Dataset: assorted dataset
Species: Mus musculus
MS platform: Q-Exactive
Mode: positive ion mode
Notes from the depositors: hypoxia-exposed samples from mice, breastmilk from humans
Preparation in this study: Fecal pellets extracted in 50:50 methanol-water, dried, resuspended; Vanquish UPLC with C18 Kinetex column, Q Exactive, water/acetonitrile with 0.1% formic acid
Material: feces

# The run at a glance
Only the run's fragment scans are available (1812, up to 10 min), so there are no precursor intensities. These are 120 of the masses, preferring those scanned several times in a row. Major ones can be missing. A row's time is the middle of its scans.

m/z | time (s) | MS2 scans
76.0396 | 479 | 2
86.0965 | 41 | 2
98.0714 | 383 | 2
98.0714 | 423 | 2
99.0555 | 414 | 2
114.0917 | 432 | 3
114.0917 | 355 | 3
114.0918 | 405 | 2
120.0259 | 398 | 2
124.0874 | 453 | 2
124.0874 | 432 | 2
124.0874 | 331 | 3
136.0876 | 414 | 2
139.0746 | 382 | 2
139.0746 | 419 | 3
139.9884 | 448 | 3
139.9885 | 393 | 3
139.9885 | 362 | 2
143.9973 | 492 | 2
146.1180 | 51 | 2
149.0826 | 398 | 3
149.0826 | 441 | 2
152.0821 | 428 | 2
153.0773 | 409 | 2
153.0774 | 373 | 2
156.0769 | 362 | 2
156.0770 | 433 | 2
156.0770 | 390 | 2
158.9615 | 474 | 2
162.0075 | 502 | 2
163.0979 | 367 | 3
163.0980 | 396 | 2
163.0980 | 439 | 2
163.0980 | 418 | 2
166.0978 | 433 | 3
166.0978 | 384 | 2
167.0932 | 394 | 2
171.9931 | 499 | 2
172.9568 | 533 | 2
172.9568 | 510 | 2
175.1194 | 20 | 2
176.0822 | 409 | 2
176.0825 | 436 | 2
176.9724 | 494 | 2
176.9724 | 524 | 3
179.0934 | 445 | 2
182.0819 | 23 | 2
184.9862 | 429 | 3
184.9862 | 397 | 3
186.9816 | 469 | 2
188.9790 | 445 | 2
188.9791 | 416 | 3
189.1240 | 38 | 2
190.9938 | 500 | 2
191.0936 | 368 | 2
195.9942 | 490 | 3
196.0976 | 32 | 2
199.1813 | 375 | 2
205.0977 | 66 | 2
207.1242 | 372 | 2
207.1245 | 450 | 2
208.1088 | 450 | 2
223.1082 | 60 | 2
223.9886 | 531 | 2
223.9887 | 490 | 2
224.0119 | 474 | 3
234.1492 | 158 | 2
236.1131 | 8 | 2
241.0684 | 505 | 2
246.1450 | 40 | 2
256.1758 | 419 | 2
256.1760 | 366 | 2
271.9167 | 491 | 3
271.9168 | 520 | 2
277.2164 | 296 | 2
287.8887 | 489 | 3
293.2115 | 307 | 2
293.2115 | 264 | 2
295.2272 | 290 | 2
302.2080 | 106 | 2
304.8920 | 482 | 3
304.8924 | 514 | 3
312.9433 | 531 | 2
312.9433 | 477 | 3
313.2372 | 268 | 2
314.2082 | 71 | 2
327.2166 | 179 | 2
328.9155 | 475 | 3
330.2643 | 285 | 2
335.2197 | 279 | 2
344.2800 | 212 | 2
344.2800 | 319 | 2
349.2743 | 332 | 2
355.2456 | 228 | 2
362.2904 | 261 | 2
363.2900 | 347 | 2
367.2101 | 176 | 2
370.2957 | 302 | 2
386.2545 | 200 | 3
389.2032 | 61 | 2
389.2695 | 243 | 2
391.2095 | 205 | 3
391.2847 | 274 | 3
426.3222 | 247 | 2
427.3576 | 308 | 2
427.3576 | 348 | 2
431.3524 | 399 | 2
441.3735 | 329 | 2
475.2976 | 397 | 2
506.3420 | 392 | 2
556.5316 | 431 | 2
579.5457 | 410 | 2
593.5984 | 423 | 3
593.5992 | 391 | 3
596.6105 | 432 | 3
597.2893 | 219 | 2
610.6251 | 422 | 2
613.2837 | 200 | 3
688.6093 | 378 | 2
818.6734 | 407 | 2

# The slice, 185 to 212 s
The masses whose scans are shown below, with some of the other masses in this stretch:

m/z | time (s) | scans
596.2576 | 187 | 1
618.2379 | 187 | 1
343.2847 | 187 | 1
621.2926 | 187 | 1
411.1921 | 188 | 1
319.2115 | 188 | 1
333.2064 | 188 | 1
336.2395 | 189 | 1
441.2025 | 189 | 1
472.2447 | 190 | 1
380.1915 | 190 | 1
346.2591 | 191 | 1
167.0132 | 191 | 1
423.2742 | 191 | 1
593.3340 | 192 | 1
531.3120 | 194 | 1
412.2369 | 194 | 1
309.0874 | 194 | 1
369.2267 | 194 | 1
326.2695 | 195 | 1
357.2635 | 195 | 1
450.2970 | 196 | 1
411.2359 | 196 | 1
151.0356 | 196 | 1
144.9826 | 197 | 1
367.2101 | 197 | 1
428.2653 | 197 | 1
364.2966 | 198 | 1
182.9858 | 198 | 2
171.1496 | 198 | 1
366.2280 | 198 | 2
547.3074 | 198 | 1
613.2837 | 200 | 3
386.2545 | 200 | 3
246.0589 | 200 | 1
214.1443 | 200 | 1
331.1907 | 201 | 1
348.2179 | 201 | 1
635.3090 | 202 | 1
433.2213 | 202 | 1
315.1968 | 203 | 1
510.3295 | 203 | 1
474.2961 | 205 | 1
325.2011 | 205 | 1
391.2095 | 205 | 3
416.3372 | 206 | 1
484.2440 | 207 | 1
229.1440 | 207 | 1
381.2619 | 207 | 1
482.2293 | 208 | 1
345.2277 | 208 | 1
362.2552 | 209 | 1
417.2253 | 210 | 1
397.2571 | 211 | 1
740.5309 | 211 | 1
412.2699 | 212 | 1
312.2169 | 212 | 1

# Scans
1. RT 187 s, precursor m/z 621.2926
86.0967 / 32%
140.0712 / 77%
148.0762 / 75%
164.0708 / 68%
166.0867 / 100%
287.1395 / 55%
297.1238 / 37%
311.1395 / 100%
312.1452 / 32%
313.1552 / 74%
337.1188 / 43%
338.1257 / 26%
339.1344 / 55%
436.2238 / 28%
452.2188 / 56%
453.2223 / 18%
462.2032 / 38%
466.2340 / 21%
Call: C33H41N4O8+; most likely C33H40N4O8 as [M+H]+. No structure assigned. Class: Tetrapyrroles and derivatives.
Peaks:
86.0967 C5H12N+
140.0712 C7H10NO2+
148.0762 C9H10NO+
164.0708 C9H10NO2+
166.0867 C9H12NO2+
287.1395 C16H19N2O3+
297.1238 C17H17N2O3+
311.1395 C18H19N2O3+
313.1552 C18H21N2O3+
337.1188 C19H17N2O4+
339.1344 C19H19N2O4+
436.2238 C25H30N3O4+
452.2188 C25H30N3O5+
462.2032 C26H28N3O5+
466.2340 C26H32N3O5+

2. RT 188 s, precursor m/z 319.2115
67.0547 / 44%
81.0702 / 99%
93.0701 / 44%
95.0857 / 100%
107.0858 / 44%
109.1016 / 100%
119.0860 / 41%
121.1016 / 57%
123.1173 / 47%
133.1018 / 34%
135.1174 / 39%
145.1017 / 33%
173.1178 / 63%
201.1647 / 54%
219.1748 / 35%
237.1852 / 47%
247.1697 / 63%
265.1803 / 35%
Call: C16H31O6+; most likely C16H30O6 as [M+H]+. No structure assigned. Class: Fatty Acyls.
Peaks:
67.0547 C5H7+
81.0702 C6H9+
93.0701 C7H9+
95.0857 C7H11+
107.0858 C8H11+
109.1016 C8H13+
119.0860 C9H11+
123.1173 C9H15+
133.1018 C10H13+
135.1174 C10H15+
145.1017 C11H13+
173.1178 C9H17O3+
201.1647 C15H21+
219.1748 C15H23O+
237.1852 C15H25O2+
247.1697 C16H23O2+
265.1803 C16H25O3+
Chance of each structure for C16H30O6 [M+H]+:
23% 7,8-dihydroxyhexadecanedioic acid, O=C(O)CCCCCCCC(O)C(O)CCCCCC(=O)O
77% something else

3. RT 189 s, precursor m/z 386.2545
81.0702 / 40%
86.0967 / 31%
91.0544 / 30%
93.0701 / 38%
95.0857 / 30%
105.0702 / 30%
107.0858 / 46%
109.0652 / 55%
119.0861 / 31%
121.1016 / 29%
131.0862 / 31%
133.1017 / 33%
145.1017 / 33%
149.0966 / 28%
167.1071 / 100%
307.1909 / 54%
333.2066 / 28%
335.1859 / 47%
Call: Composition C20H36NO6+; not identified further.
Peaks:
81.0702 C6H9+
91.0544 C7H7+
93.0701 C7H9+
95.0857 C7H11+
105.0702 C8H9+
107.0858 C8H11+
109.0652 C7H9O+
119.0861 C9H11+
131.0862 C10H11+
133.1017 C10H13+
145.1017 C11H13+
149.0966 C10H13O+
167.1071 C10H15O2+
307.1909 C18H27O4+
333.2066 C20H29O4+

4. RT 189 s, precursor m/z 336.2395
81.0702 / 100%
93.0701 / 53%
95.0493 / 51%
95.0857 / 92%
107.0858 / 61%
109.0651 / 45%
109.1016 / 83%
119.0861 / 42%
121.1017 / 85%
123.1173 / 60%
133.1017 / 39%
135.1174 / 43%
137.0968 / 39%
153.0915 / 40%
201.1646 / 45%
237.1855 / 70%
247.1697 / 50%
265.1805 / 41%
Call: Composition C16H34NO6+; not identified further. Class: Fatty Acyls.
Peaks:
81.0702 C6H9+
93.0701 C7H9+
95.0493 C6H7O+
95.0857 C7H11+
107.0858 C8H11+
109.0651 C7H9O+
109.1016 C8H13+
119.0861 C9H11+
123.1173 C9H15+
133.1017 C10H13+
135.1174 C10H15+
137.0968 C9H13O+
153.0915 C9H13O2+
201.1646 C15H21+
237.1855 C15H25O2+
247.1697 C16H23O2+
265.1805 C16H25O3+

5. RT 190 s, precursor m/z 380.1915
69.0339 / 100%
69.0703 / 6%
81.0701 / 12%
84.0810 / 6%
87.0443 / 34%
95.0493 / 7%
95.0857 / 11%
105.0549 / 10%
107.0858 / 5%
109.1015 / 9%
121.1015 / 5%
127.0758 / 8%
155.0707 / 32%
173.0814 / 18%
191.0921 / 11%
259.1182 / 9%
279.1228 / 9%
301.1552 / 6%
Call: Candidate ion formulas, none certain: C16H30NO9+ 0.84. Assuming C16H30NO9+: assigned product ions: 279.1228 C15H19O5+, 259.1182 C12H19O6+, 191.0921 C8H15O5+, 173.0814 C8H13O4+, 155.0707 C8H11O3+, 127.0758 C7H11O2+, 109.1015 C8H13+, 107.0858 C8H11+, 105.0549 C4H9O3+, 95.0857 C7H11+, 95.0493 C6H7O+, 87.0443 C4H7O2+, 81.0701 C6H9+, 69.0703 C5H9+, 69.0339 C4H5O+.

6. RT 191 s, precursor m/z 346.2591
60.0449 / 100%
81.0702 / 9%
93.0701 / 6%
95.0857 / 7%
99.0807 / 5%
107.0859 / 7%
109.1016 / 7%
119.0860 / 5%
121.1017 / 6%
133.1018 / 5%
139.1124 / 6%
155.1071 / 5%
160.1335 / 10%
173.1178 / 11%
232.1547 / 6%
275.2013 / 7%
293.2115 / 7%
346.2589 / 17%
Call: Composition C18H36NO5+; not identified further. A better scan would help confirm this.
Peaks:
81.0702 C6H9+
93.0701 C7H9+
95.0857 C7H11+
99.0807 C6H11O+
107.0859 C8H11+
109.1016 C8H13+
119.0860 C9H11+
133.1018 C10H13+
139.1124 C9H15O+
155.1071 C9H15O2+
160.1335 C8H18NO2+
173.1178 C9H17O3+
232.1547 C11H22NO4+
275.2013 C18H27O2+
293.2115 C18H29O3+
346.2589 precursor

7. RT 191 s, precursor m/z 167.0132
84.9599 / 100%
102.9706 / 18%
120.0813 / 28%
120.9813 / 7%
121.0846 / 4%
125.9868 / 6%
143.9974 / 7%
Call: Reads as calcium adduct ion (CaC5H7N2O2+).

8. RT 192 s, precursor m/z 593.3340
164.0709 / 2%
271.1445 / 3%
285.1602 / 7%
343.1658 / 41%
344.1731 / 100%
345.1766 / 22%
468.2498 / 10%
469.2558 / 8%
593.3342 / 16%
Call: C33H45N4O6+; most likely C33H44N4O6 as [M+H]+. No structure assigned.
Peaks:
285.1602 C17H21N2O2+
343.1658 C19H23N2O4+
344.1731 C19H24N2O4+•
468.2498 C26H34N3O5+
593.3342 precursor
Chance of each structure for C33H44N4O6 [M+H]+:
16% CCC1=C(C)C(Cc2[nH]c(C=C3N=C(CC4NC(=O)C(C)C4CC)C(C)=C3CCC(=O)O)c(CCC(=O)O)c2C)NC1=O (in silico)
84% something else

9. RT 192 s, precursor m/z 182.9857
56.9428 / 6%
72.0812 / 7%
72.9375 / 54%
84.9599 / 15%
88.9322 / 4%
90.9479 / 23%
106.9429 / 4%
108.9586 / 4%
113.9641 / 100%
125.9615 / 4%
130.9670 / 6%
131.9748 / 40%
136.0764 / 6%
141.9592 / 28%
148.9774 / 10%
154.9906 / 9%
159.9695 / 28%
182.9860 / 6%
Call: Likely inorganic or metal-containing ion.

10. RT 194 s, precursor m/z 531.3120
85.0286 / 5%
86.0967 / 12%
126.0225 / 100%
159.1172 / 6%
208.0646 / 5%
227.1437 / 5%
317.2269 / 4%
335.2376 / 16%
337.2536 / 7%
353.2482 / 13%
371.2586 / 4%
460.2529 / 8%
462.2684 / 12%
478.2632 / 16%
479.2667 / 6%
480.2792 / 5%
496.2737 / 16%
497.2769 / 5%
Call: Tentative composition C26H47N2O7S+. Class: Steroids and steroid derivatives.
Peaks:
85.0286 C4H5O2+
86.0967 C5H12N+
126.0225 C2H8NO3S+
159.1172 C12H15+
208.0646 C7H14NO4S+
227.1437 C16H19O+
371.2586 C24H35O3+
460.2529 C26H38NO4S+
478.2632 C26H40NO5S+
496.2737 C26H42NO6S+
Chance of each structure for C26H43NO7S [M+NH4]+:
14% CC(CCC(=O)NCCS(=O)(=O)O)C1CCC2C3C(=O)C(O)C4CC(O)CCC4(C)C3CCC12C (in silico)
86% something else

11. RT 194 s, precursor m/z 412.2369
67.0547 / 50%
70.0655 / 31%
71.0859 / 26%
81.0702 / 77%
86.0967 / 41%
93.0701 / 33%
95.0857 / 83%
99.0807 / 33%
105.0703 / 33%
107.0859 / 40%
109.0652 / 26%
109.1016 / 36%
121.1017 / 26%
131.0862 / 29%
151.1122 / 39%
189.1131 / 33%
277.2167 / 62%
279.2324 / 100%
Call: Composition C18H38NO7S+; not identified further.
Peaks:
67.0547 C5H7+
71.0859 C5H11+
81.0702 C6H9+
93.0701 C7H9+
95.0857 C7H11+
99.0807 C6H11O+
105.0703 C8H9+
107.0859 C8H11+
109.0652 C7H9O+
109.1016 C8H13+
131.0862 C10H11+
151.1122 C10H15O+
189.1131 C9H17O4+

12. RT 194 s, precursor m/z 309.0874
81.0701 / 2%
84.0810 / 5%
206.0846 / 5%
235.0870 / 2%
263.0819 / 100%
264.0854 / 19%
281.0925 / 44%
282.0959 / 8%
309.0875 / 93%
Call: Likely Flazin, O=C(O)c1cc2c([nH]c3ccccc32)c(-c2ccc(CO)o2)n1 (C17H12N2O4, [M+H]+).
Peaks:
263.0819 C16H11N2O2+
281.0925 C16H13N2O3+
309.0875 precursor
Chance of each structure for C17H12N2O4 [M+H]+:
74% Flazin, O=C(O)c1cc2c([nH]c3ccccc32)c(-c2ccc(CO)o2)n1
26% something else

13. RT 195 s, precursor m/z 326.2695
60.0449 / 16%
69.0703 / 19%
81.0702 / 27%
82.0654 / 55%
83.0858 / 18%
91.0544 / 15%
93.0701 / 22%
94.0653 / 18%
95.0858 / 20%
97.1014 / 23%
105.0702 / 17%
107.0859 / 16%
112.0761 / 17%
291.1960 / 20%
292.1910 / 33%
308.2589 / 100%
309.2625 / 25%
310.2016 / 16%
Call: Tentatively the lipid SPB 19:3;O3 (C19H35NO3, [M+H]+).
Peaks:
60.0449 C2H6NO+
69.0703 C5H9+
81.0702 C6H9+
82.0654 C5H8N+
83.0858 C6H11+
91.0544 C7H7+
93.0701 C7H9+
94.0653 C6H8N+
95.0858 C7H11+
97.1014 C7H13+
105.0702 C8H9+
107.0859 C8H11+
112.0761 C6H10NO+
308.2589 C19H34NO2+

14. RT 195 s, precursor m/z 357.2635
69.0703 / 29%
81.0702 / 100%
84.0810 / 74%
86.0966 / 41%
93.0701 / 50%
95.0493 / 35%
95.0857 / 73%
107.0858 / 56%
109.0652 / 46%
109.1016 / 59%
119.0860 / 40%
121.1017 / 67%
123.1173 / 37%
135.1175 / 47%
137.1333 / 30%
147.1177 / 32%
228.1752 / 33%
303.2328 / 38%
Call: Precursor loses 3 H2O to 303.2328. Fragments with one fitting formula: 147.1177 C11H15+, 137.1333 C10H17+, 135.1175 C10H15+, 123.1173 C9H15+, 119.0860 C9H11+, 109.1016 C8H13+, 109.0652 C7H9O+, 107.0858 C8H11+, 95.0857 C7H11+, 95.0493 C6H7O+, 93.0701 C7H9+, 86.0966 C5H12N+, 84.0810 C5H10N+, 81.0702 C6H9+, 69.0703 C5H9+.

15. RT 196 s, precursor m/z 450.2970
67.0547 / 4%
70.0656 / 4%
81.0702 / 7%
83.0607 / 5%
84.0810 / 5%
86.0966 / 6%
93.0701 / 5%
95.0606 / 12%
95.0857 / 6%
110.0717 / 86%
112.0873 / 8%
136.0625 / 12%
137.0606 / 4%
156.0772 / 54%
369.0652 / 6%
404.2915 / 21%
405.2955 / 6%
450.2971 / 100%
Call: Tentative composition C24H40N3O5+.
Peaks:
67.0547 C5H7+
70.0656 C4H8N+
81.0702 C6H9+
83.0607 C4H7N2+
84.0810 C5H10N+
86.0966 C5H12N+
93.0701 C7H9+
95.0606 C5H7N2+
95.0857 C7H11+
110.0717 C5H8N3+
112.0873 C5H10N3+
137.0606 C8H9O2+
156.0772 C6H10N3O2+
404.2915 C23H38N3O3+
450.2971 precursor

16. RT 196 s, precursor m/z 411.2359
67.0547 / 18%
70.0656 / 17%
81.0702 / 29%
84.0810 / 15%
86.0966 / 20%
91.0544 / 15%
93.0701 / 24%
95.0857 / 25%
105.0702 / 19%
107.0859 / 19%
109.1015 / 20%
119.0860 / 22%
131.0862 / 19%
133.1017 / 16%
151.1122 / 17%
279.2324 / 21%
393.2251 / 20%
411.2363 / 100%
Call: Formula only (level 4): C18H30N6O5, [M+H]+.
Peaks:
67.0547 C5H7+
70.0656 C4H8N+
81.0702 C6H9+
84.0810 C5H10N+
86.0966 C5H12N+
91.0544 C7H7+
93.0701 C7H9+
95.0857 C7H11+
105.0702 C8H9+
107.0859 C8H11+
109.1015 C8H13+
119.0860 C9H11+
131.0862 C10H11+
133.1017 C10H13+
151.1122 C10H15O+
393.2251 C18H29N6O4+
411.2363 precursor

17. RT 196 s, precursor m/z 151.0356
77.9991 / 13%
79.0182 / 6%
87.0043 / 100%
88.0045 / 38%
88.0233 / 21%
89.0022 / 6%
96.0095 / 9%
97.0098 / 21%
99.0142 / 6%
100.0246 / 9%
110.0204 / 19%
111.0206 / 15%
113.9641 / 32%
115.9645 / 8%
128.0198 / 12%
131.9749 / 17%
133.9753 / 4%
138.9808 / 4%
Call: Reads as magnesium adduct ion (MgC5H7N2O2+).

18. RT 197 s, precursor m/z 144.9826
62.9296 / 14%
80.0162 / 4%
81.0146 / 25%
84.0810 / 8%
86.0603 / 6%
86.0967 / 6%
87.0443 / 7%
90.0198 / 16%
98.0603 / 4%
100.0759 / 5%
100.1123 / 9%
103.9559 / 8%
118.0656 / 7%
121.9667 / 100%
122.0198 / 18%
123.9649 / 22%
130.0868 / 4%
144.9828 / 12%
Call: Likely inorganic or metal-containing ion. A better scan would help confirm this.

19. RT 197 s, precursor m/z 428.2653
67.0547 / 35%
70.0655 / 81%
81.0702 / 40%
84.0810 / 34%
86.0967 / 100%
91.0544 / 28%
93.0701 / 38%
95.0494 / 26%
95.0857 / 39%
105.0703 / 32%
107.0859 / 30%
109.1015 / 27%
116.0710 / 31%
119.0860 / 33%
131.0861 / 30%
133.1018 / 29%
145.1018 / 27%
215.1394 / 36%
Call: Composition C22H38NO7+; not identified further.
Peaks:
67.0547 C5H7+
81.0702 C6H9+
91.0544 C7H7+
93.0701 C7H9+
95.0494 C6H7O+
95.0857 C7H11+
105.0703 C8H9+
107.0859 C8H11+
109.1015 C8H13+
119.0860 C9H11+
131.0861 C10H11+
133.1018 C10H13+
145.1018 C11H13+

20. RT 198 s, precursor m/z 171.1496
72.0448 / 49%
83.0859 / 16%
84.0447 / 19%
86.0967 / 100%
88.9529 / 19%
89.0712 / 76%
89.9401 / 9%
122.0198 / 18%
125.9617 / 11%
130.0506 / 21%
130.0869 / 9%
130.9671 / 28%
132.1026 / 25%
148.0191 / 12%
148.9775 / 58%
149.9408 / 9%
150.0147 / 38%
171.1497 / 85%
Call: C9H19N2O+; most likely C9H18N2O as [M+H]+. No structure assigned. A better scan would help confirm this.
Peaks:
72.0448 C3H6NO+
83.0859 C6H11+
84.0447 C4H6NO+
86.0967 C5H12N+
89.0712 C3H9N2O+
171.1497 precursor

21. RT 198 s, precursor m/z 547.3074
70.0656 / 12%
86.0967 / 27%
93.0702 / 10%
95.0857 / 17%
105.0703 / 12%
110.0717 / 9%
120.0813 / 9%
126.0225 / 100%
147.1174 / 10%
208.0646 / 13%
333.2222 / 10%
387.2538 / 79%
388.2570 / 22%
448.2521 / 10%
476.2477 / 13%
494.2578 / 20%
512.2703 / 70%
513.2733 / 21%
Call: Precursor loses H2O + NH3 to 512.2703. Fragments with one fitting formula: 147.1174 C11H15+, 120.0813 C8H10N+, 110.0717 C5H8N3+, 105.0703 C8H9+, 95.0857 C7H11+, 93.0702 C7H9+, 86.0967 C5H12N+, 70.0656 C4H8N+.

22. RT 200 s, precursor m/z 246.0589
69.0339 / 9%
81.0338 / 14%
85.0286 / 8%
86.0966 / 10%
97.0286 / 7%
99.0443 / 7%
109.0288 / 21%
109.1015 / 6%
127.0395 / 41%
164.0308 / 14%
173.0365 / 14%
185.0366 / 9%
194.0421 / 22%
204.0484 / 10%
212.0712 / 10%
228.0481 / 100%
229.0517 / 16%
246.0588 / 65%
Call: C13H12NO2S+; most likely C13H11NO2S as [M+H]+. No structure assigned. A better scan would help confirm this.
Peaks:
69.0339 C4H5O+
81.0338 C5H5O+
85.0286 C4H5O2+
97.0286 C5H5O2+
99.0443 C5H7O2+
109.0288 C6H5O2+
204.0484 C11H10NOS+
212.0712 C13H10NO2+
228.0481 C13H10NOS+
246.0588 precursor

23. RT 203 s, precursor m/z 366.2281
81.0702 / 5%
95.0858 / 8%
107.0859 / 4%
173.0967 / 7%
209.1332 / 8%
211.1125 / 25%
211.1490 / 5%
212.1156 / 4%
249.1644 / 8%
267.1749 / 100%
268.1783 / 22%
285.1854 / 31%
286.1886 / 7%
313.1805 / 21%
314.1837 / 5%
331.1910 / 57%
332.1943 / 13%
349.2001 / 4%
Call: C20H32NO5+; most likely C20H28O5 as [M+NH4]+. No structure assigned. Class: Prenol lipids.
Peaks:
81.0702 C6H9+
95.0858 C7H11+
107.0859 C8H11+
173.0967 C12H13O+
249.1644 C19H21+
267.1749 C19H23O+
285.1854 C19H25O2+
313.1805 C20H25O3+
331.1910 C20H27O4+

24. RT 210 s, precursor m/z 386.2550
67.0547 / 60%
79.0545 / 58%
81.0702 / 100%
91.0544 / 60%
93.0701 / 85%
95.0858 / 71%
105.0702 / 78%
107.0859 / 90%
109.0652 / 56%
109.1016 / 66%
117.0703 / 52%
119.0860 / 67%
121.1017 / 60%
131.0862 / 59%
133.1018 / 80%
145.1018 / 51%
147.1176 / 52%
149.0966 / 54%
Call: Composition C20H36NO6+; not identified further.
Peaks:
67.0547 C5H7+
79.0545 C6H7+
81.0702 C6H9+
91.0544 C7H7+
93.0701 C7H9+
95.0858 C7H11+
105.0702 C8H9+
107.0859 C8H11+
109.0652 C7H9O+
109.1016 C8H13+
117.0703 C9H9+
119.0860 C9H11+
131.0862 C10H11+
133.1018 C10H13+
145.1018 C11H13+
147.1176 C11H15+
149.0966 C10H13O+

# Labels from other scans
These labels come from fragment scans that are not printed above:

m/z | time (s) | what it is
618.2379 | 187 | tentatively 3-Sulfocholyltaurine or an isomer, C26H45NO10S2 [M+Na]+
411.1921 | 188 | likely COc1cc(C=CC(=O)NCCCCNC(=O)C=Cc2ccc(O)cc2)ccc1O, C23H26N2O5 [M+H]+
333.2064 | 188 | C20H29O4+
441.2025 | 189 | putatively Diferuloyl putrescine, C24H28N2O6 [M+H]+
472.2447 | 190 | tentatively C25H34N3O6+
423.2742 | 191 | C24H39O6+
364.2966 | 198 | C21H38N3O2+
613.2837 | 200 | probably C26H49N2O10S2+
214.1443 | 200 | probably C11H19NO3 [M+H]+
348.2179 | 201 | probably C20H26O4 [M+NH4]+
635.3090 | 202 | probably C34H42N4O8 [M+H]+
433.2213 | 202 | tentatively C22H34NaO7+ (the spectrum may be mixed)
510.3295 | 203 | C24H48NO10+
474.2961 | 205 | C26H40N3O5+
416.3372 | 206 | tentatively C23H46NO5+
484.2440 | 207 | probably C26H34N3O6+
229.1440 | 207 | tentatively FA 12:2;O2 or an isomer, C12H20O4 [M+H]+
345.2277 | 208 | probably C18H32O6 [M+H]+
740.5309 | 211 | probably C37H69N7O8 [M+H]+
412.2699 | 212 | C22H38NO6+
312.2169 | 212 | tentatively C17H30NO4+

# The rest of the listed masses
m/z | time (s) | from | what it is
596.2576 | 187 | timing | probably [M+H]+ of the molecule that gives 618.2379 (tentatively 3-Sulfocholyltaurine or an isomer)
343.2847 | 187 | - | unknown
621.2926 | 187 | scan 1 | probably C33H40N4O8 [M+H]+
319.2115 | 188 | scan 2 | probably C16H30O6 [M+H]+
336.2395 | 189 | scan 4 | C16H34NO6+
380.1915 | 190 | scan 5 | unknown
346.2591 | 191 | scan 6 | probably C18H36NO5+
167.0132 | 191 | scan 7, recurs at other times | probably a calcium adduct ion (perhaps background, or a peak's tail)
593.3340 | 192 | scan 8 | probably C33H44N4O6 [M+H]+
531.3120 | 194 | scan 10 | tentatively C26H47N2O7S+
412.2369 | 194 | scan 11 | C18H38NO7S+
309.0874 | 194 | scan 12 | likely Flazin, C17H12N2O4 [M+H]+
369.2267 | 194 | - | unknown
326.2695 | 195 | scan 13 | tentatively SPB 19:3;O3, C19H35NO3 [M+H]+
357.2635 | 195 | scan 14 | unknown
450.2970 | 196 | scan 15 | tentatively C24H40N3O5+
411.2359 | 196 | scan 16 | probably C18H30N6O5 [M+H]+
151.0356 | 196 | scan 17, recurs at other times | probably a magnesium adduct ion (perhaps background, or a peak's tail)
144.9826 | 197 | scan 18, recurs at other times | probably an inorganic or metal-containing ion (perhaps background, or a peak's tail)
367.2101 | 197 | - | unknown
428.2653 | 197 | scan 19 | C22H38NO7+
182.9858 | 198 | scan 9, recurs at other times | probably an inorganic or metal-containing ion (perhaps background, or a peak's tail)
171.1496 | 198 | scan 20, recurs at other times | probably C9H18N2O [M+H]+ (perhaps background, or a peak's tail)
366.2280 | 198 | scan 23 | probably C20H28O5 [M+NH4]+
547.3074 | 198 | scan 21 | unknown
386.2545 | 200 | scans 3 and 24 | C20H36NO6+
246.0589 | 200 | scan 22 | probably C13H11NO2S [M+H]+
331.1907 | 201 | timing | probably [M+H-H2O]+ of the molecule that gives 366.2280 (C20H28O5)
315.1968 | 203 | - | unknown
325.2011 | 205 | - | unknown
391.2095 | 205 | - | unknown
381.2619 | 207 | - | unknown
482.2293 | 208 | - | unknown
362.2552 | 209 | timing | probably [M+NH4]+ of the molecule that gives 345.2277 (C18H32O6)
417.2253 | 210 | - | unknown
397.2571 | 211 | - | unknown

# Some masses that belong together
- At 187 s, 2 masses probably come from one molecule, tentatively 3-Sulfocholyltaurine or an isomer (C26H45NO10S2): 618.2379 [M+Na]+ and 596.2576 [M+H]+.
- At 198 s, 2 masses probably come from one molecule, C20H28O5: 366.2280 [M+NH4]+ and 331.1907 [M+H-H2O]+.
- At 208 s, 2 masses probably come from one molecule, C18H32O6: 345.2277 [M+H]+ and 362.2552 [M+NH4]+.